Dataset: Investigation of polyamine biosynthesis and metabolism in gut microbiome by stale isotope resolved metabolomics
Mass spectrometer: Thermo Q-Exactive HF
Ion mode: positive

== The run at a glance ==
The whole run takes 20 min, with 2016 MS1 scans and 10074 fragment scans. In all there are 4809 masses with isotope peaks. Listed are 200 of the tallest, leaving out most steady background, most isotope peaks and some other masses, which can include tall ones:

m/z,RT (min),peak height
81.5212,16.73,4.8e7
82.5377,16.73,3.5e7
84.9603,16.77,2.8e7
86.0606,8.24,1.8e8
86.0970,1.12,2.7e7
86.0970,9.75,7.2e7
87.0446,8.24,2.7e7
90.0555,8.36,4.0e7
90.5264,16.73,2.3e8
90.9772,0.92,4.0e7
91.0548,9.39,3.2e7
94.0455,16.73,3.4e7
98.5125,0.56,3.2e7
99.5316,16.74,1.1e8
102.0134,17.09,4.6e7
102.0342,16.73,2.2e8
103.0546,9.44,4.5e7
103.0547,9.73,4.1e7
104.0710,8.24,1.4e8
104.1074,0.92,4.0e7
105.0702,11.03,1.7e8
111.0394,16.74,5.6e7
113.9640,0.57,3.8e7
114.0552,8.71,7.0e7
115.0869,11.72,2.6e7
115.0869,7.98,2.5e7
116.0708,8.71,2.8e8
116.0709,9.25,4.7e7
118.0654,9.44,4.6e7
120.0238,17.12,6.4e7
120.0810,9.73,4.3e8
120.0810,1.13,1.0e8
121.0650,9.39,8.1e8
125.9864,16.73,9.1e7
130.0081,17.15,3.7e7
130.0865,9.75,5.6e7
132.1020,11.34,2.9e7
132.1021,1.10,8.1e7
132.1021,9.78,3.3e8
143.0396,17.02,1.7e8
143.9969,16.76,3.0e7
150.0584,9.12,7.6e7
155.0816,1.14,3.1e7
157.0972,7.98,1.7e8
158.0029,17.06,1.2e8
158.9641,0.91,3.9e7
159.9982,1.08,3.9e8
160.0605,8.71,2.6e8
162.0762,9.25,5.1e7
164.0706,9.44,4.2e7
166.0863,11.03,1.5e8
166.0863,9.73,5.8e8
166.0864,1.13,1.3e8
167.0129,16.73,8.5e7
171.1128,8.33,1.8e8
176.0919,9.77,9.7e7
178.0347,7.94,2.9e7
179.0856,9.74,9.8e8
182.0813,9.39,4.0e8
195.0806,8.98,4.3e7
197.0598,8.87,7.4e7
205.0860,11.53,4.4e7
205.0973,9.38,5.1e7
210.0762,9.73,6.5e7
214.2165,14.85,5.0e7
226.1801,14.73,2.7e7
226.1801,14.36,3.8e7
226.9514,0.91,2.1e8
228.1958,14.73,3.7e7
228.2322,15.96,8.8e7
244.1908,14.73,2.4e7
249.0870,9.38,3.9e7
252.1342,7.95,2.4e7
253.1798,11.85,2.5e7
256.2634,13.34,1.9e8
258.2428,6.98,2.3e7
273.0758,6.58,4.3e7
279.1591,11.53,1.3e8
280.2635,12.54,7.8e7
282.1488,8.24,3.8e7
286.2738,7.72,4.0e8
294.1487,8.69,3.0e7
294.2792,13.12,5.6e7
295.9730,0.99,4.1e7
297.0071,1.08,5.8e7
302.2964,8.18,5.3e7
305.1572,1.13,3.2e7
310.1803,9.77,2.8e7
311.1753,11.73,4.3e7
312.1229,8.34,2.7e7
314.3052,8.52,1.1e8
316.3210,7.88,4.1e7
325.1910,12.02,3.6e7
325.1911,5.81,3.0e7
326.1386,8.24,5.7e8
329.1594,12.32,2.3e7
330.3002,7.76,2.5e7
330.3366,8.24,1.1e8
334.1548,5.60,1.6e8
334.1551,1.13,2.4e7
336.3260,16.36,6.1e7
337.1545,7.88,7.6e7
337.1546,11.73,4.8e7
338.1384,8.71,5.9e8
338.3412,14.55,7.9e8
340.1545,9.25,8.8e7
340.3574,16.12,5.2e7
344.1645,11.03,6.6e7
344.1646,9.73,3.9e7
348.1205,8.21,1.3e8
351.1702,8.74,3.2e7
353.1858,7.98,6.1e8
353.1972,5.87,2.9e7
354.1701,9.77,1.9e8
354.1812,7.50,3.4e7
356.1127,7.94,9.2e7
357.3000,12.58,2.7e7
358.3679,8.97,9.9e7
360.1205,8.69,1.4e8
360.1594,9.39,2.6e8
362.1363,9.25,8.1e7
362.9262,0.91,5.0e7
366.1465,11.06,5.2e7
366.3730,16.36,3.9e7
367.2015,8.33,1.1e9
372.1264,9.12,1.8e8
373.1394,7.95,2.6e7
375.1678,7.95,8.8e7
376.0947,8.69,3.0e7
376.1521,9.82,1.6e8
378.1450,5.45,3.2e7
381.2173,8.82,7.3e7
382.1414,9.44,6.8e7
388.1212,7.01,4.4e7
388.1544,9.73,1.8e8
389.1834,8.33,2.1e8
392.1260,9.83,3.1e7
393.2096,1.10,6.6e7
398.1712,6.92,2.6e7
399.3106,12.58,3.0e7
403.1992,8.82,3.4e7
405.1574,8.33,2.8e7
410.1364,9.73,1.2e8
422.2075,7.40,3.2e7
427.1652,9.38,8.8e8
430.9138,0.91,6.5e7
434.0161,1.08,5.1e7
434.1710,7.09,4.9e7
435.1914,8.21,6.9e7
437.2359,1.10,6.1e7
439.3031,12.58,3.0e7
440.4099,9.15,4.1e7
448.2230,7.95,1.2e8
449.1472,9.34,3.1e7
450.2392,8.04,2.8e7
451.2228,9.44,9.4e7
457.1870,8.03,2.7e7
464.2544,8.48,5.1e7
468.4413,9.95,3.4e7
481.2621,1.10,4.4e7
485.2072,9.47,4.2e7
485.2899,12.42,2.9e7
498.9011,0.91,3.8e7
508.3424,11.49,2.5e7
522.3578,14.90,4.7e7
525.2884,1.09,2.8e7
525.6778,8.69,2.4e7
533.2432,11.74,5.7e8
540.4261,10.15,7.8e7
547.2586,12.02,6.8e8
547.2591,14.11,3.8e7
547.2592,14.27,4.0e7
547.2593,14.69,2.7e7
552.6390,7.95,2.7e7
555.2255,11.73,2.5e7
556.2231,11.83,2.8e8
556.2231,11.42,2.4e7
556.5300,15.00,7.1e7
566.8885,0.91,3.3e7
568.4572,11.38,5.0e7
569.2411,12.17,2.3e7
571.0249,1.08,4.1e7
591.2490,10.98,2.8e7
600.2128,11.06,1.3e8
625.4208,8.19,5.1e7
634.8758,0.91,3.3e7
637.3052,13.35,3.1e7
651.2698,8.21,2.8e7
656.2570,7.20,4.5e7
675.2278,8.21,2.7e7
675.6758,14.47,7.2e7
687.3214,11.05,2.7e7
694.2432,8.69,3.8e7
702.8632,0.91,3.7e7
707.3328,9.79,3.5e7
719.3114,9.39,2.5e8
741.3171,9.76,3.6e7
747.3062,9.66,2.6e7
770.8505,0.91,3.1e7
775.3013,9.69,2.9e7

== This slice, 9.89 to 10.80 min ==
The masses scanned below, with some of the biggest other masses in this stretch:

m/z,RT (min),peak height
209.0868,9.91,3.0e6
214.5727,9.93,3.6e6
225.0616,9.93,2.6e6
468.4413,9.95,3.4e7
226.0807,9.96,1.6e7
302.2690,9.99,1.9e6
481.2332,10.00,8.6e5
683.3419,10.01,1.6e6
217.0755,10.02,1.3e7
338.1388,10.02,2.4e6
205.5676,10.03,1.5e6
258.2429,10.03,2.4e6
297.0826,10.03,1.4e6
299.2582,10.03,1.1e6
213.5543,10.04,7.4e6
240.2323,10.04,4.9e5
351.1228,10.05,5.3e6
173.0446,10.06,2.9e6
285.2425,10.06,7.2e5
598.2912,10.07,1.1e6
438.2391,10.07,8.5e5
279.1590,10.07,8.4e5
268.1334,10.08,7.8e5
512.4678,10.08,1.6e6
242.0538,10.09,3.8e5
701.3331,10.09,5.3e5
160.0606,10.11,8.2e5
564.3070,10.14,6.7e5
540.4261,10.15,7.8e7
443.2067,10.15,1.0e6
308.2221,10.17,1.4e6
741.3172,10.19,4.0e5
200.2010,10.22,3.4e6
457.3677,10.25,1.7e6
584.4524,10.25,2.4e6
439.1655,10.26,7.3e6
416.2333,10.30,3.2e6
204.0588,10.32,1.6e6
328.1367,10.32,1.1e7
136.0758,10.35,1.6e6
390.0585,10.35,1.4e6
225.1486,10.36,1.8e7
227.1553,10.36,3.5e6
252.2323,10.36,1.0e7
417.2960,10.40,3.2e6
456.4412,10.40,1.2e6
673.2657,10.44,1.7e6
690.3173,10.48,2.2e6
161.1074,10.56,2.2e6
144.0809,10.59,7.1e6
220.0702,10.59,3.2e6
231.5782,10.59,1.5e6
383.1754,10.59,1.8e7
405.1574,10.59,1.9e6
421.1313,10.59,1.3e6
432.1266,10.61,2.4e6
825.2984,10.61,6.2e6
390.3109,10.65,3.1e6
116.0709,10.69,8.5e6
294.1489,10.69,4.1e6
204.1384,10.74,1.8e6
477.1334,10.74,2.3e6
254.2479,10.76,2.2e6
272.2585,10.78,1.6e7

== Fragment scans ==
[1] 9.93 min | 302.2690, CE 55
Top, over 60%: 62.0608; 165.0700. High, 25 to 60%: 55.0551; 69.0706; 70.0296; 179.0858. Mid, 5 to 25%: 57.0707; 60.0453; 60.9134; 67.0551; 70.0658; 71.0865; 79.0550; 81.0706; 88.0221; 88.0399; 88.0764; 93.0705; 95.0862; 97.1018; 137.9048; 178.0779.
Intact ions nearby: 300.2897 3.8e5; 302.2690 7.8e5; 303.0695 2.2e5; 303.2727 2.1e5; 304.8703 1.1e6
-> Ion C17H36NO3+, likely [M+H]+ of C17H35NO3; structure open. (p = 0.78).
Candidates for C17H35NO3 [M+H]+, with the chance of each:
CCCCCCCCCCCCC(O)CC(=O)NCCO (in silico) 12%
something else 88%
Assigned peaks:
m/z 97.1018 C7H13+
m/z 95.0862 C7H11+
m/z 93.0705 C7H9+
m/z 88.0764 C4H10NO+
m/z 88.0399 C3H6NO2+
m/z 81.0706 C6H9+
m/z 79.0550 C6H7+
m/z 71.0865 C5H11+
m/z 70.0658 C4H8N+
m/z 70.0296 C3H4NO+
m/z 69.0706 C5H9+
m/z 67.0551 C5H7+
m/z 62.0608 C2H8NO+
m/z 60.0453 C2H6NO+
m/z 57.0707 C4H9+
m/z 55.0551 C4H7+

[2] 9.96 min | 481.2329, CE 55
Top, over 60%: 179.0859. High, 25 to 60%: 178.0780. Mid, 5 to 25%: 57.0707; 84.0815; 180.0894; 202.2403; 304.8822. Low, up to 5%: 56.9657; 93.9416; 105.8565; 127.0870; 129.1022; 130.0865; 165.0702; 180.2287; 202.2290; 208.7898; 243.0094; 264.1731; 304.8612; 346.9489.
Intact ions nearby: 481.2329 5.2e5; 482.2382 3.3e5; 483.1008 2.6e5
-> Tentatively CC1CC1COC(=O)NCCCCC(NC(=O)OCC1c2ccccc2-c2ccccc21)C(=O)O or a related isomer (C27H32N2O6, [M+H]+). (p = 0.51). Likely class: Fluorenes.
Assigned peaks:
m/z 179.0859 C14H11+
m/z 178.0780 C14H10+•
m/z 84.0815 C5H10N+
m/z 57.0707 C4H9+

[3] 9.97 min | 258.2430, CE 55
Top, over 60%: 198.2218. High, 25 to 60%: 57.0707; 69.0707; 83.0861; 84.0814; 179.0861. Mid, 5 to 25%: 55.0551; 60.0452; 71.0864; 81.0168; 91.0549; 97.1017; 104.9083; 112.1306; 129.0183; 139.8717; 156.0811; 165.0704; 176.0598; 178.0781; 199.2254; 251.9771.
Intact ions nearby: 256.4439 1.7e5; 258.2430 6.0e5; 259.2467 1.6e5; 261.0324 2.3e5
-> Ion C15H32NO2+, likely [M+H]+ of C15H31NO2; structure open. (p = 0.98).
Assigned peaks:
m/z 198.2218 C13H28N+
m/z 97.1017 C7H13+
m/z 91.0549 C7H7+
m/z 84.0814 C5H10N+
m/z 83.0861 C6H11+
m/z 71.0864 C5H11+
m/z 69.0707 C5H9+
m/z 60.0452 C2H6NO+
m/z 57.0707 C4H9+
m/z 55.0551 C4H7+

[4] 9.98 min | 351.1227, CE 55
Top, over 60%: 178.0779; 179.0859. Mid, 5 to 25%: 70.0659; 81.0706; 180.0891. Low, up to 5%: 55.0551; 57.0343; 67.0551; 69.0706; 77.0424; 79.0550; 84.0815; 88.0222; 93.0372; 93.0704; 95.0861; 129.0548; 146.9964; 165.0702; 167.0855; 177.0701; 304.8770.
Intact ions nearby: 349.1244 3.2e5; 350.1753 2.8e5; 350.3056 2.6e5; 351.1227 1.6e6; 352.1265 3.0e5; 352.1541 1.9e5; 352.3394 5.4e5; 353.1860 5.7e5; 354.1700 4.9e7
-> Small ions: 81.0706 C6H9+, 70.0659 C4H8N+.

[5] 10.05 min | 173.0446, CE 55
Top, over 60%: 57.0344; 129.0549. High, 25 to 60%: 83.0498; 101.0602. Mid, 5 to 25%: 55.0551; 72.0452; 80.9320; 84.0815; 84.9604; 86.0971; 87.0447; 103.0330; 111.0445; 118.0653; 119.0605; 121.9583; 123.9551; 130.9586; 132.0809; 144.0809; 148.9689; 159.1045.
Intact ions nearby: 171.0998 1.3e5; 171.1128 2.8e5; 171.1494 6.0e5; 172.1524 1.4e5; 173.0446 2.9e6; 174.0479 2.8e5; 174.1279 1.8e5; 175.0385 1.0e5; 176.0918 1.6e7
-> Precursor loses CO2 to 129.0549. Small ions: 129.0549 C6H9O3+, 118.0653 C8H8N+, 111.0445 C6H7O2+, 101.0602 C5H9O2+, 87.0447 C4H7O2+, 83.0498 C5H7O+.

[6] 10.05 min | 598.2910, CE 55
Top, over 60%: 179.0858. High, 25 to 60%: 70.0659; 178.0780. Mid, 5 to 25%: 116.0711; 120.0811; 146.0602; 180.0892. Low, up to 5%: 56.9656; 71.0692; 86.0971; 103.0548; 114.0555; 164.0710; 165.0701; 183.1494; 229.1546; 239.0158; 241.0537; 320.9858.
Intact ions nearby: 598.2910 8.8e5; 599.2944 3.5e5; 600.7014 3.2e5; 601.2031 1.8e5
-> Small ions: 120.0811 C8H10N+, 116.0711 C5H10NO2+, 70.0659 C4H8N+. Possible markers: 120.0811 (phenylalanine immonium), 70.0659 (proline immonium).

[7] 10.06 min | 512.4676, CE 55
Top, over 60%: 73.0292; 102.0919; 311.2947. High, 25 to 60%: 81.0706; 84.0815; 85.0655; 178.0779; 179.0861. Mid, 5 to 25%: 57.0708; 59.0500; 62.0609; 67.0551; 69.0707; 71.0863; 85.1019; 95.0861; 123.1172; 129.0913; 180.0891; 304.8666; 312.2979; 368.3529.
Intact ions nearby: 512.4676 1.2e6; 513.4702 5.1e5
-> Best ion formula, uncertain: C31H62NO4+. (p = 0.76).
Assigned peaks:
m/z 368.3529 C23H46NO2+
m/z 129.0913 C7H13O2+
m/z 123.1172 C9H15+
m/z 102.0919 C5H12NO+
m/z 95.0861 C7H11+
m/z 85.1019 C6H13+
m/z 85.0655 C5H9O+
m/z 84.0815 C5H10N+
m/z 81.0706 C6H9+
m/z 73.0292 C3H5O2+
m/z 71.0863 C5H11+
m/z 69.0707 C5H9+
m/z 67.0551 C5H7+
m/z 62.0609 C2H8NO+
m/z 59.0500 C3H7O+
m/z 57.0708 C4H9+

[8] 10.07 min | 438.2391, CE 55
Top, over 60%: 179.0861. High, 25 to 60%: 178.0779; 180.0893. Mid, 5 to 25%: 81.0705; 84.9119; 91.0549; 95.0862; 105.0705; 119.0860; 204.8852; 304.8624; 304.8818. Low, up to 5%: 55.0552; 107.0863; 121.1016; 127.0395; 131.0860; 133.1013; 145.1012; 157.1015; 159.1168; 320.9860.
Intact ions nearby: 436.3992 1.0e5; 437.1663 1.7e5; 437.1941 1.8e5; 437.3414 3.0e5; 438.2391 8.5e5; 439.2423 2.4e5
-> Best ion formula, uncertain: C25H32N3O4+. (p = 0.61).
Assigned peaks:
m/z 179.0861 C14H11+
m/z 178.0779 C14H10+•
m/z 159.1168 C12H15+
m/z 157.1015 C12H13+
m/z 145.1012 C11H13+
m/z 133.1013 C10H13+
m/z 131.0860 C10H11+
m/z 121.1016 C9H13+
m/z 119.0860 C9H11+
m/z 105.0705 C8H9+
m/z 95.0862 C7H11+
m/z 91.0549 C7H7+
m/z 81.0705 C6H9+

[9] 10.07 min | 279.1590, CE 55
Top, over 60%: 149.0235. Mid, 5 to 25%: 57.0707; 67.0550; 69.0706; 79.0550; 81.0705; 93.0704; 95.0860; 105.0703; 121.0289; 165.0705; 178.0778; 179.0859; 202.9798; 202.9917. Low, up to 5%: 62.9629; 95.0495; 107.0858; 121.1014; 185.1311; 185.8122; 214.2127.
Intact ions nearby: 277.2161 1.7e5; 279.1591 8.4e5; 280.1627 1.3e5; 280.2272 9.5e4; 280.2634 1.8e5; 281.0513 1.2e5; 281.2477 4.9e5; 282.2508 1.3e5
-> Ion C16H23O4+, likely [M+H]+ of C16H22O4; structure open. A better scan would help confirm this. (p = 0.85).
Assigned peaks:
m/z 179.0859 C14H11+
m/z 178.0778 C14H10+•
m/z 165.0705 C13H9+
m/z 149.0235 C8H5O3+
m/z 121.1014 C9H13+
m/z 121.0289 C7H5O2+
m/z 107.0858 C8H11+
m/z 105.0703 C8H9+
m/z 95.0860 C7H11+
m/z 95.0495 C6H7O+
m/z 93.0704 C7H9+
m/z 81.0705 C6H9+
m/z 79.0550 C6H7+
m/z 69.0706 C5H9+
m/z 67.0550 C5H7+
m/z 57.0707 C4H9+

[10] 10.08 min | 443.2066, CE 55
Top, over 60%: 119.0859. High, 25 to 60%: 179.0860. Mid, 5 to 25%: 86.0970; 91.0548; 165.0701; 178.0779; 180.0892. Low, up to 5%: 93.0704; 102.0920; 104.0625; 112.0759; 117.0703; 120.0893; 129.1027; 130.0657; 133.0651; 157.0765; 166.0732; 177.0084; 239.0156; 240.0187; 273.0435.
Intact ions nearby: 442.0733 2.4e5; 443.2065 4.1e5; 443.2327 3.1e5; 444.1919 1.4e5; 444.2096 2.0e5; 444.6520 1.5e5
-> Best ion formula, uncertain: C25H31O7+. (p = 0.66).
Assigned peaks:
m/z 179.0860 C14H11+
m/z 178.0779 C14H10+•
m/z 165.0701 C13H9+
m/z 119.0859 C9H11+
m/z 91.0548 C7H7+

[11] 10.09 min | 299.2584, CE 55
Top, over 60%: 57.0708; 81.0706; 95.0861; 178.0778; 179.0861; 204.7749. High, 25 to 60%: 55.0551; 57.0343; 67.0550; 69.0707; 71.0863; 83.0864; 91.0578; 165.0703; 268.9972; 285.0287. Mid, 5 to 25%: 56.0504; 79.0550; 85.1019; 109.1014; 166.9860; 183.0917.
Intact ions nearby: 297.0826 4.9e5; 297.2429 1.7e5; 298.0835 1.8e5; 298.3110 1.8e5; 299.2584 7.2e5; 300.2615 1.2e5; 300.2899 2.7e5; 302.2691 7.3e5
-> Composition C18H35O3+; not identified further. (p = 0.99).
Assigned peaks:
m/z 109.1014 C8H13+
m/z 95.0861 C7H11+
m/z 85.1019 C6H13+
m/z 83.0864 C6H11+
m/z 81.0706 C6H9+
m/z 79.0550 C6H7+
m/z 71.0863 C5H11+
m/z 69.0707 C5H9+
m/z 67.0550 C5H7+
m/z 57.0708 C4H9+
m/z 57.0343 C3H5O+
m/z 55.0551 C4H7+

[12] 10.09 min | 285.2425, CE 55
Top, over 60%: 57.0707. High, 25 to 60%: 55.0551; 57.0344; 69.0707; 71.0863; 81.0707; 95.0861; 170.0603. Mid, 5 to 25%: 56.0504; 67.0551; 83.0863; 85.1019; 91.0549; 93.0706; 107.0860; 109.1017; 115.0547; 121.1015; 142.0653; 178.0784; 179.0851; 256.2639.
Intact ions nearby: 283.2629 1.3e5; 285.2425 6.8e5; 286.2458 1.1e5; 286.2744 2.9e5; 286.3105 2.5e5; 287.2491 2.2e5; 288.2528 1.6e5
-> A weak lead: MG 14:0, C17H34O4, [M+H-H2O]+. (p = 0.61).
Assigned peaks:
m/z 121.1015 C9H13+
m/z 109.1017 C8H13+
m/z 107.0860 C8H11+
m/z 95.0861 C7H11+
m/z 93.0706 C7H9+
m/z 91.0549 C7H7+
m/z 85.1019 C6H13+
m/z 83.0863 C6H11+
m/z 81.0707 C6H9+
m/z 71.0863 C5H11+
m/z 69.0707 C5H9+
m/z 67.0551 C5H7+
m/z 57.0707 C4H9+
m/z 57.0344 C3H5O+
m/z 55.0551 C4H7+

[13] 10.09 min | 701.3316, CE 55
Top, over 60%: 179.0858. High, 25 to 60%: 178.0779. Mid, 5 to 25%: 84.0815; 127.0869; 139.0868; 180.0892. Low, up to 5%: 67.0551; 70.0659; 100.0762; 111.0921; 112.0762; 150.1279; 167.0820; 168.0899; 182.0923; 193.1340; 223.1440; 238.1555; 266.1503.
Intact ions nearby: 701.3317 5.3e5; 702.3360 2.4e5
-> Level 4: C32H42F2N10O6 | [M+H]+.
Assigned peaks:
m/z 178.0779 C9H9FN3+
m/z 139.0868 C7H11N2O+
m/z 127.0869 C6H11N2O+
m/z 84.0815 C5H10N+

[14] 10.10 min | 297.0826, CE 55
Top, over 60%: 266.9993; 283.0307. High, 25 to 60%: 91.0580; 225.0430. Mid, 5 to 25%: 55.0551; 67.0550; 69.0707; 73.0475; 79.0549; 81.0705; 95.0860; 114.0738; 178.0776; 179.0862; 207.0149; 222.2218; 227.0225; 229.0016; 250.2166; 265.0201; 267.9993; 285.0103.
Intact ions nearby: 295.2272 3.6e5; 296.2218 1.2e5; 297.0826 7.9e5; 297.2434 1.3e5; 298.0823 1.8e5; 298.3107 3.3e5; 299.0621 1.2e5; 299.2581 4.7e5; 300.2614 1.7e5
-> Reads as siloxane background ion. A better scan would help confirm this. (p = 0.93)

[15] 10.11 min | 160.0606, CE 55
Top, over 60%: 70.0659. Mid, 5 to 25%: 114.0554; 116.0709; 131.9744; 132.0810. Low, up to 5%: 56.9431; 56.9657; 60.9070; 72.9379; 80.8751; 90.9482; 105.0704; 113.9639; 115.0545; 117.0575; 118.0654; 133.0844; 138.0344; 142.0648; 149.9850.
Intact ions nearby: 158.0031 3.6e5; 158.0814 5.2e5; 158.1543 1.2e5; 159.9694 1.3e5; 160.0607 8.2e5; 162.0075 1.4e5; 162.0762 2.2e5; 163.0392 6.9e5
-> Best ion formula, uncertain: C6H10NO4+. This spectrum alone may not be enough to confirm it. (p = 0.82).
Candidates for C6H9NO4 [M+H]+, with the chance of each:
pyrrolidine-1,2-dicarboxylic acid, O=C(O)C1CCCN1C(=O)O 40%
something else 60%
Assigned peaks:
m/z 116.0709 C5H10NO2+
m/z 114.0554 C5H8NO2+
m/z 70.0659 C4H8N+

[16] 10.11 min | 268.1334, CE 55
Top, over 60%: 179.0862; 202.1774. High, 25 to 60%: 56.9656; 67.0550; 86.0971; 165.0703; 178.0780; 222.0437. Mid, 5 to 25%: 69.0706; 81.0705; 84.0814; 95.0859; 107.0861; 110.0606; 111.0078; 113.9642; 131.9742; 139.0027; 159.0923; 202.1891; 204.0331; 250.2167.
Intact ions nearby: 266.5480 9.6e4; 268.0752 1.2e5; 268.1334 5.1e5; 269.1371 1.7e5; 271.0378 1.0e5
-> Best ion formula, uncertain: C17H18NO2+. Much of the strong signal is not assigned to this ion.

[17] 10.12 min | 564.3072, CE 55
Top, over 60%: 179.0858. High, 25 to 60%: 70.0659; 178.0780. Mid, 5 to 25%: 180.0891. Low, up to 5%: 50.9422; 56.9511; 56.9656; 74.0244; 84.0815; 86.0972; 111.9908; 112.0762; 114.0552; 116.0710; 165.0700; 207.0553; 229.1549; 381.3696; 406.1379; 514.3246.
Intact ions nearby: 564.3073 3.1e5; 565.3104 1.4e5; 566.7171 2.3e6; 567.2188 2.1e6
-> Best ion formula, uncertain: C32H42N3O6+. (p = 0.84).
Assigned peaks:
m/z 179.0858 C14H11+
m/z 178.0780 C14H10+•
m/z 70.0659 C4H8N+

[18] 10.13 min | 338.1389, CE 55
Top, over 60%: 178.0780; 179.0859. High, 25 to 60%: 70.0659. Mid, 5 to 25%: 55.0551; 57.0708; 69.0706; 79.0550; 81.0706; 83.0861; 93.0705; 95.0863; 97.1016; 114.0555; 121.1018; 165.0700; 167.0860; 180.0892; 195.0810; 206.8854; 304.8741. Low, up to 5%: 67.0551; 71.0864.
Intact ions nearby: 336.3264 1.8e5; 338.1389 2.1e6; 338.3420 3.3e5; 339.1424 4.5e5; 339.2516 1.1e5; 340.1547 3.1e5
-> Composition C20H20NO4+; not identified further. (p = 1.00). Likely class: Fluorenes.
Assigned peaks:
m/z 195.0810 C14H11O+
m/z 179.0859 C14H11+
m/z 178.0780 C14H10+•
m/z 167.0860 C13H11+
m/z 165.0700 C13H9+
m/z 121.1018 C9H13+
m/z 114.0555 C5H8NO2+
m/z 97.1016 C7H13+
m/z 95.0863 C7H11+
m/z 93.0705 C7H9+
m/z 83.0861 C6H11+
m/z 81.0706 C6H9+
m/z 79.0550 C6H7+
m/z 71.0864 C5H11+
m/z 70.0659 C4H8N+
m/z 69.0706 C5H9+
m/z 67.0551 C5H7+
m/z 57.0708 C4H9+
m/z 55.0551 C4H7+

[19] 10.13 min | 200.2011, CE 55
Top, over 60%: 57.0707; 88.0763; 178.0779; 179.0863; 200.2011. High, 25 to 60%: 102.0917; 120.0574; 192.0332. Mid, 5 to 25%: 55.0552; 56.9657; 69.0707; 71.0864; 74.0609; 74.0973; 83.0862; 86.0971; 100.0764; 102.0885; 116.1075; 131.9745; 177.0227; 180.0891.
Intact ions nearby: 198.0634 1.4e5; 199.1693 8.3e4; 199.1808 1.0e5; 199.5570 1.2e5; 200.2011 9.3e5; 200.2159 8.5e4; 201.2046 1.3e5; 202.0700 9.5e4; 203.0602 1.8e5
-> Ion C12H26NO+, likely [M+H]+ of C12H25NO; structure open. (p = 0.89).
Candidates for C12H25NO [M+H]+, with the chance of each:
Dodecanamide, CCCCCCCCCCCC(N)=O 17%
something else 83%
Assigned peaks:
m/z 200.2011 C12H26NO+ (precursor)
m/z 116.1075 C6H14NO+
m/z 102.0917 C5H12NO+
m/z 100.0764 C5H10NO+
m/z 88.0763 C4H10NO+
m/z 86.0971 C5H12N+
m/z 83.0862 C6H11+
m/z 74.0973 C4H12N+
m/z 74.0609 C3H8NO+
m/z 71.0864 C5H11+
m/z 69.0707 C5H9+
m/z 57.0707 C4H9+
m/z 55.0552 C4H7+

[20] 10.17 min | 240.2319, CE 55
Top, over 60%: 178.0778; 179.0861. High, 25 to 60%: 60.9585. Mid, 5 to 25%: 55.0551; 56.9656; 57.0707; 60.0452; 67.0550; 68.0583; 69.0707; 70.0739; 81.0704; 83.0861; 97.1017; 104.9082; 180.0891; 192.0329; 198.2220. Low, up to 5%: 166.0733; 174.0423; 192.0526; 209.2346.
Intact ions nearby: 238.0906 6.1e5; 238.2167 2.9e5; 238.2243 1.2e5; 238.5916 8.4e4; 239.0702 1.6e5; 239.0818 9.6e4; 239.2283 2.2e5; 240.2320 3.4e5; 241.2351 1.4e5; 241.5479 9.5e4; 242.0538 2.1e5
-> Precursor loses C2H2O to 198.2220. Small ions: 97.1017 C7H13+, 83.0861 C6H11+, 81.0704 C6H9+, 67.0550 C5H7+, 60.0452 C2H6NO+, 57.0707 C4H9+.

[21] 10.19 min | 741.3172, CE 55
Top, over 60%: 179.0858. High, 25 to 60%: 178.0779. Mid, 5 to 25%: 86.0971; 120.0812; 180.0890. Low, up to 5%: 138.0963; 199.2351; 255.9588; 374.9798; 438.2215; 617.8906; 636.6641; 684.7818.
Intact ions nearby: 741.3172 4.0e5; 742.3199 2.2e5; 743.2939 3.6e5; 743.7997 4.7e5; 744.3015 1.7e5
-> Small ions: 120.0812 C8H10N+, 86.0971 C5H12N+. Possible markers: 120.0812 (phenylalanine immonium).

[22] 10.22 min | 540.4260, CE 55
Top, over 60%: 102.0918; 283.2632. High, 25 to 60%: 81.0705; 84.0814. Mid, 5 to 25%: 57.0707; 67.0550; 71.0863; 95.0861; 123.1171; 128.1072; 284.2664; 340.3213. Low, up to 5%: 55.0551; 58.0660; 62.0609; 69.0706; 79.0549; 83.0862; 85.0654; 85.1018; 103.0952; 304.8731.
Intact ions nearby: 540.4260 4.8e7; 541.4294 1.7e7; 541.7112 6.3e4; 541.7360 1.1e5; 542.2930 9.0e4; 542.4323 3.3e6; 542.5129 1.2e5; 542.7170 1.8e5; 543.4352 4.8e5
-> Ion C31H58NO6+, likely [M+H]+ of C31H57NO6; structure open. (p = 0.80).
Candidates for C31H57NO6 [M+H]+, with the chance of each:
CCCCCCCCCCCCCCCC(=O)OCCN1C(C)(C)CC(OC(=O)CCC(=O)O)CC1(C)C (in silico) 18%
something else 82%
Assigned peaks:
m/z 128.1072 C7H14NO+
m/z 123.1171 C9H15+
m/z 102.0918 C5H12NO+
m/z 95.0861 C7H11+
m/z 85.1018 C6H13+
m/z 84.0814 C5H10N+
m/z 81.0705 C6H9+
m/z 79.0549 C6H7+
m/z 71.0863 C5H11+
m/z 67.0550 C5H7+
m/z 62.0609 C2H8NO+
m/z 57.0707 C4H9+

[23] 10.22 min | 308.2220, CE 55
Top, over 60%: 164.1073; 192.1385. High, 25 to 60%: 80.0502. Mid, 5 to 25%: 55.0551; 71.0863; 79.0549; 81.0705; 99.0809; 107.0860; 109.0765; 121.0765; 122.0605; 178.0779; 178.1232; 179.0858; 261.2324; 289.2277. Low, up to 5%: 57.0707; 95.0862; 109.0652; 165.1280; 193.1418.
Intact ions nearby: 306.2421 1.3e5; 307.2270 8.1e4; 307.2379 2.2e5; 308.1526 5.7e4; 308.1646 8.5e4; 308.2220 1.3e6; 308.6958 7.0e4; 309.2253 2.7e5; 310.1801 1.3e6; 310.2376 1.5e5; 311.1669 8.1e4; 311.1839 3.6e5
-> Ion C18H30NO3+, likely [M+H]+ of C18H29NO3; structure open. (p = 0.89).
Assigned peaks:
m/z 192.1385 C12H18NO+
m/z 178.1232 C11H16NO+
m/z 164.1073 C10H14NO+
m/z 122.0605 C7H8NO+
m/z 107.0860 C8H11+
m/z 99.0809 C6H11O+
m/z 81.0705 C6H9+
m/z 80.0502 C5H6N+
m/z 79.0549 C6H7+
m/z 71.0863 C5H11+
m/z 55.0551 C4H7+

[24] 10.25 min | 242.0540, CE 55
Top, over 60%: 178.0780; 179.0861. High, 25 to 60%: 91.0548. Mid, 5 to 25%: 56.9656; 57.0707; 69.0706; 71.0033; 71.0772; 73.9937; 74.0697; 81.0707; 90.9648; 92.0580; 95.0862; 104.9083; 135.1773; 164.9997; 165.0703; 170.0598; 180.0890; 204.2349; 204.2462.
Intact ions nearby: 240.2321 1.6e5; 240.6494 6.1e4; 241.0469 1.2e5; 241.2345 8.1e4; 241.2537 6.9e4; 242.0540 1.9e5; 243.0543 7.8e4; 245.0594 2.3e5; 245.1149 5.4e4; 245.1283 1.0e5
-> Small ions: 91.0548 C7H7+. Possible markers: 91.0548 (benzyl or tropylium).

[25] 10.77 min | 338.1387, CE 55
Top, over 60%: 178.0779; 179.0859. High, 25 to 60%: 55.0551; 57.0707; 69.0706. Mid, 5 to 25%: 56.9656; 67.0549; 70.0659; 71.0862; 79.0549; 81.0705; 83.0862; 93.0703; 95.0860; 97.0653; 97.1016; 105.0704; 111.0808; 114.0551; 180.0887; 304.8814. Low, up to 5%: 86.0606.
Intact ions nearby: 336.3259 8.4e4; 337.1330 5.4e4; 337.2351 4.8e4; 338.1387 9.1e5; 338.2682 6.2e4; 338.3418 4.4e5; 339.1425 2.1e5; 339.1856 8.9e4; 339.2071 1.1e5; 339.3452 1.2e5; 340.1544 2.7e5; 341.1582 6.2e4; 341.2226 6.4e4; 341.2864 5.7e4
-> Composition C20H20NO4+; not identified further. (p = 1.00). Likely class: Fluorenes.
Assigned peaks:
m/z 179.0859 C14H11+
m/z 178.0779 C14H10+•
m/z 114.0551 C5H8NO2+
m/z 111.0808 C7H11O+
m/z 105.0704 C8H9+
m/z 97.1016 C7H13+
m/z 97.0653 C6H9O+
m/z 95.0860 C7H11+
m/z 93.0703 C7H9+
m/z 86.0606 C4H8NO+
m/z 83.0862 C6H11+
m/z 81.0705 C6H9+
m/z 79.0549 C6H7+
m/z 71.0862 C5H11+
m/z 70.0659 C4H8N+
m/z 69.0706 C5H9+
m/z 67.0549 C5H7+
m/z 57.0707 C4H9+
m/z 55.0551 C4H7+

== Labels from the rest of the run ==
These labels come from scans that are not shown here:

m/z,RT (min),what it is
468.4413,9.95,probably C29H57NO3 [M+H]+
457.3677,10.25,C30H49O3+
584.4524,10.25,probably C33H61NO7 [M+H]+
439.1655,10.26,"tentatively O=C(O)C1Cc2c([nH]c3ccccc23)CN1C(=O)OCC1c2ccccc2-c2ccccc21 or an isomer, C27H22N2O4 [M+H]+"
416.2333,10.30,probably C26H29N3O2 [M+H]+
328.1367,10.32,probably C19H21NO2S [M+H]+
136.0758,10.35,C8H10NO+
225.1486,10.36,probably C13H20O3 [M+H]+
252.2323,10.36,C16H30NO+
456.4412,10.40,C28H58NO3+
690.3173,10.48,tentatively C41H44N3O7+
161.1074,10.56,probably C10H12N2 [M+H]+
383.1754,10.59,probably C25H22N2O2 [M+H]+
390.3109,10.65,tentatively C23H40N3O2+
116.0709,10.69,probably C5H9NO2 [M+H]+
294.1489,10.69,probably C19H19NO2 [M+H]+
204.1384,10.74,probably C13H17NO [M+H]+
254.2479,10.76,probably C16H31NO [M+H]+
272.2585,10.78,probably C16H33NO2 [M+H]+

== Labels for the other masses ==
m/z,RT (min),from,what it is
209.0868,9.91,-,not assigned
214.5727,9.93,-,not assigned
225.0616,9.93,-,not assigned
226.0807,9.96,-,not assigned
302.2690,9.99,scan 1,probably C17H35NO3 [M+H]+
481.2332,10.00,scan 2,"tentatively CC1CC1COC(=O)NCCCCC(NC(=O)OCC1c2ccccc2-c2ccccc21)C(=O)O or an isomer, C27H32N2O6 [M+H]+"
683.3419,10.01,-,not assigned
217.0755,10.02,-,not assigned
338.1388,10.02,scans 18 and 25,C20H20NO4+
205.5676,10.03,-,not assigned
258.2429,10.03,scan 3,probably C15H31NO2 [M+H]+
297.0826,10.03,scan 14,probably a siloxane background ion
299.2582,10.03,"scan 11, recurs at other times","C18H35O3+ (perhaps background, or a peak's tail)"
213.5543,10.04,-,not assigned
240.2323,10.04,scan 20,not assigned
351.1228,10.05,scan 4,not assigned
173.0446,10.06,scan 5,not assigned
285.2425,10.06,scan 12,"tentatively MG 14:0, C17H34O4 [M+H-H2O]+"
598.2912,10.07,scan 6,not assigned
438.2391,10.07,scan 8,tentatively C25H32N3O4+
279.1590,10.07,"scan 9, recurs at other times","probably C16H22O4 [M+H]+ (perhaps background, or a peak's tail)"
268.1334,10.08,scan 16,tentatively C17H18NO2+ (the spectrum may be mixed)
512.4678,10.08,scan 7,tentatively C31H62NO4+
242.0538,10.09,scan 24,not assigned
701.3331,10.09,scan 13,probably C32H42F2N10O6 [M+H]+
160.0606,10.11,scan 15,tentatively C6H10NO4+
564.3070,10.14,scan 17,tentatively C32H42N3O6+
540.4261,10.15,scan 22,probably C31H57NO6 [M+H]+
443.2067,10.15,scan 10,tentatively C25H31O7+
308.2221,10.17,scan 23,probably C18H29NO3 [M+H]+
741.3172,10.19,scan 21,not assigned
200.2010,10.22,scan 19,probably C12H25NO [M+H]+
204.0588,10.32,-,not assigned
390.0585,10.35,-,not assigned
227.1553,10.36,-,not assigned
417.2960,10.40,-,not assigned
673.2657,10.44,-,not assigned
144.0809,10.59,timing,probably [M+H-NH3]+ of the molecule that gives 161.1074 (C10H12N2)
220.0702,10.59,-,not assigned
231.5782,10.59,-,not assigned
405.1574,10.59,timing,probably [M+Na]+ of the molecule that gives 383.1754 (C25H22N2O2)
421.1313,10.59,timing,probably [M+K]+ of the molecule that gives 383.1754 (C25H22N2O2)
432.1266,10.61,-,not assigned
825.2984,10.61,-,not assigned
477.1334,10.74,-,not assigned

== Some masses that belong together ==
- At 10.56 min, 2 masses probably come from one molecule, C10H12N2: 161.1074 [M+H]+ and 144.0809 [M+H-NH3]+.
- At 10.59 min, 3 masses probably come from one molecule, C25H22N2O2: 383.1754 [M+H]+, 405.1574 [M+Na]+ and 421.1313 [M+K]+.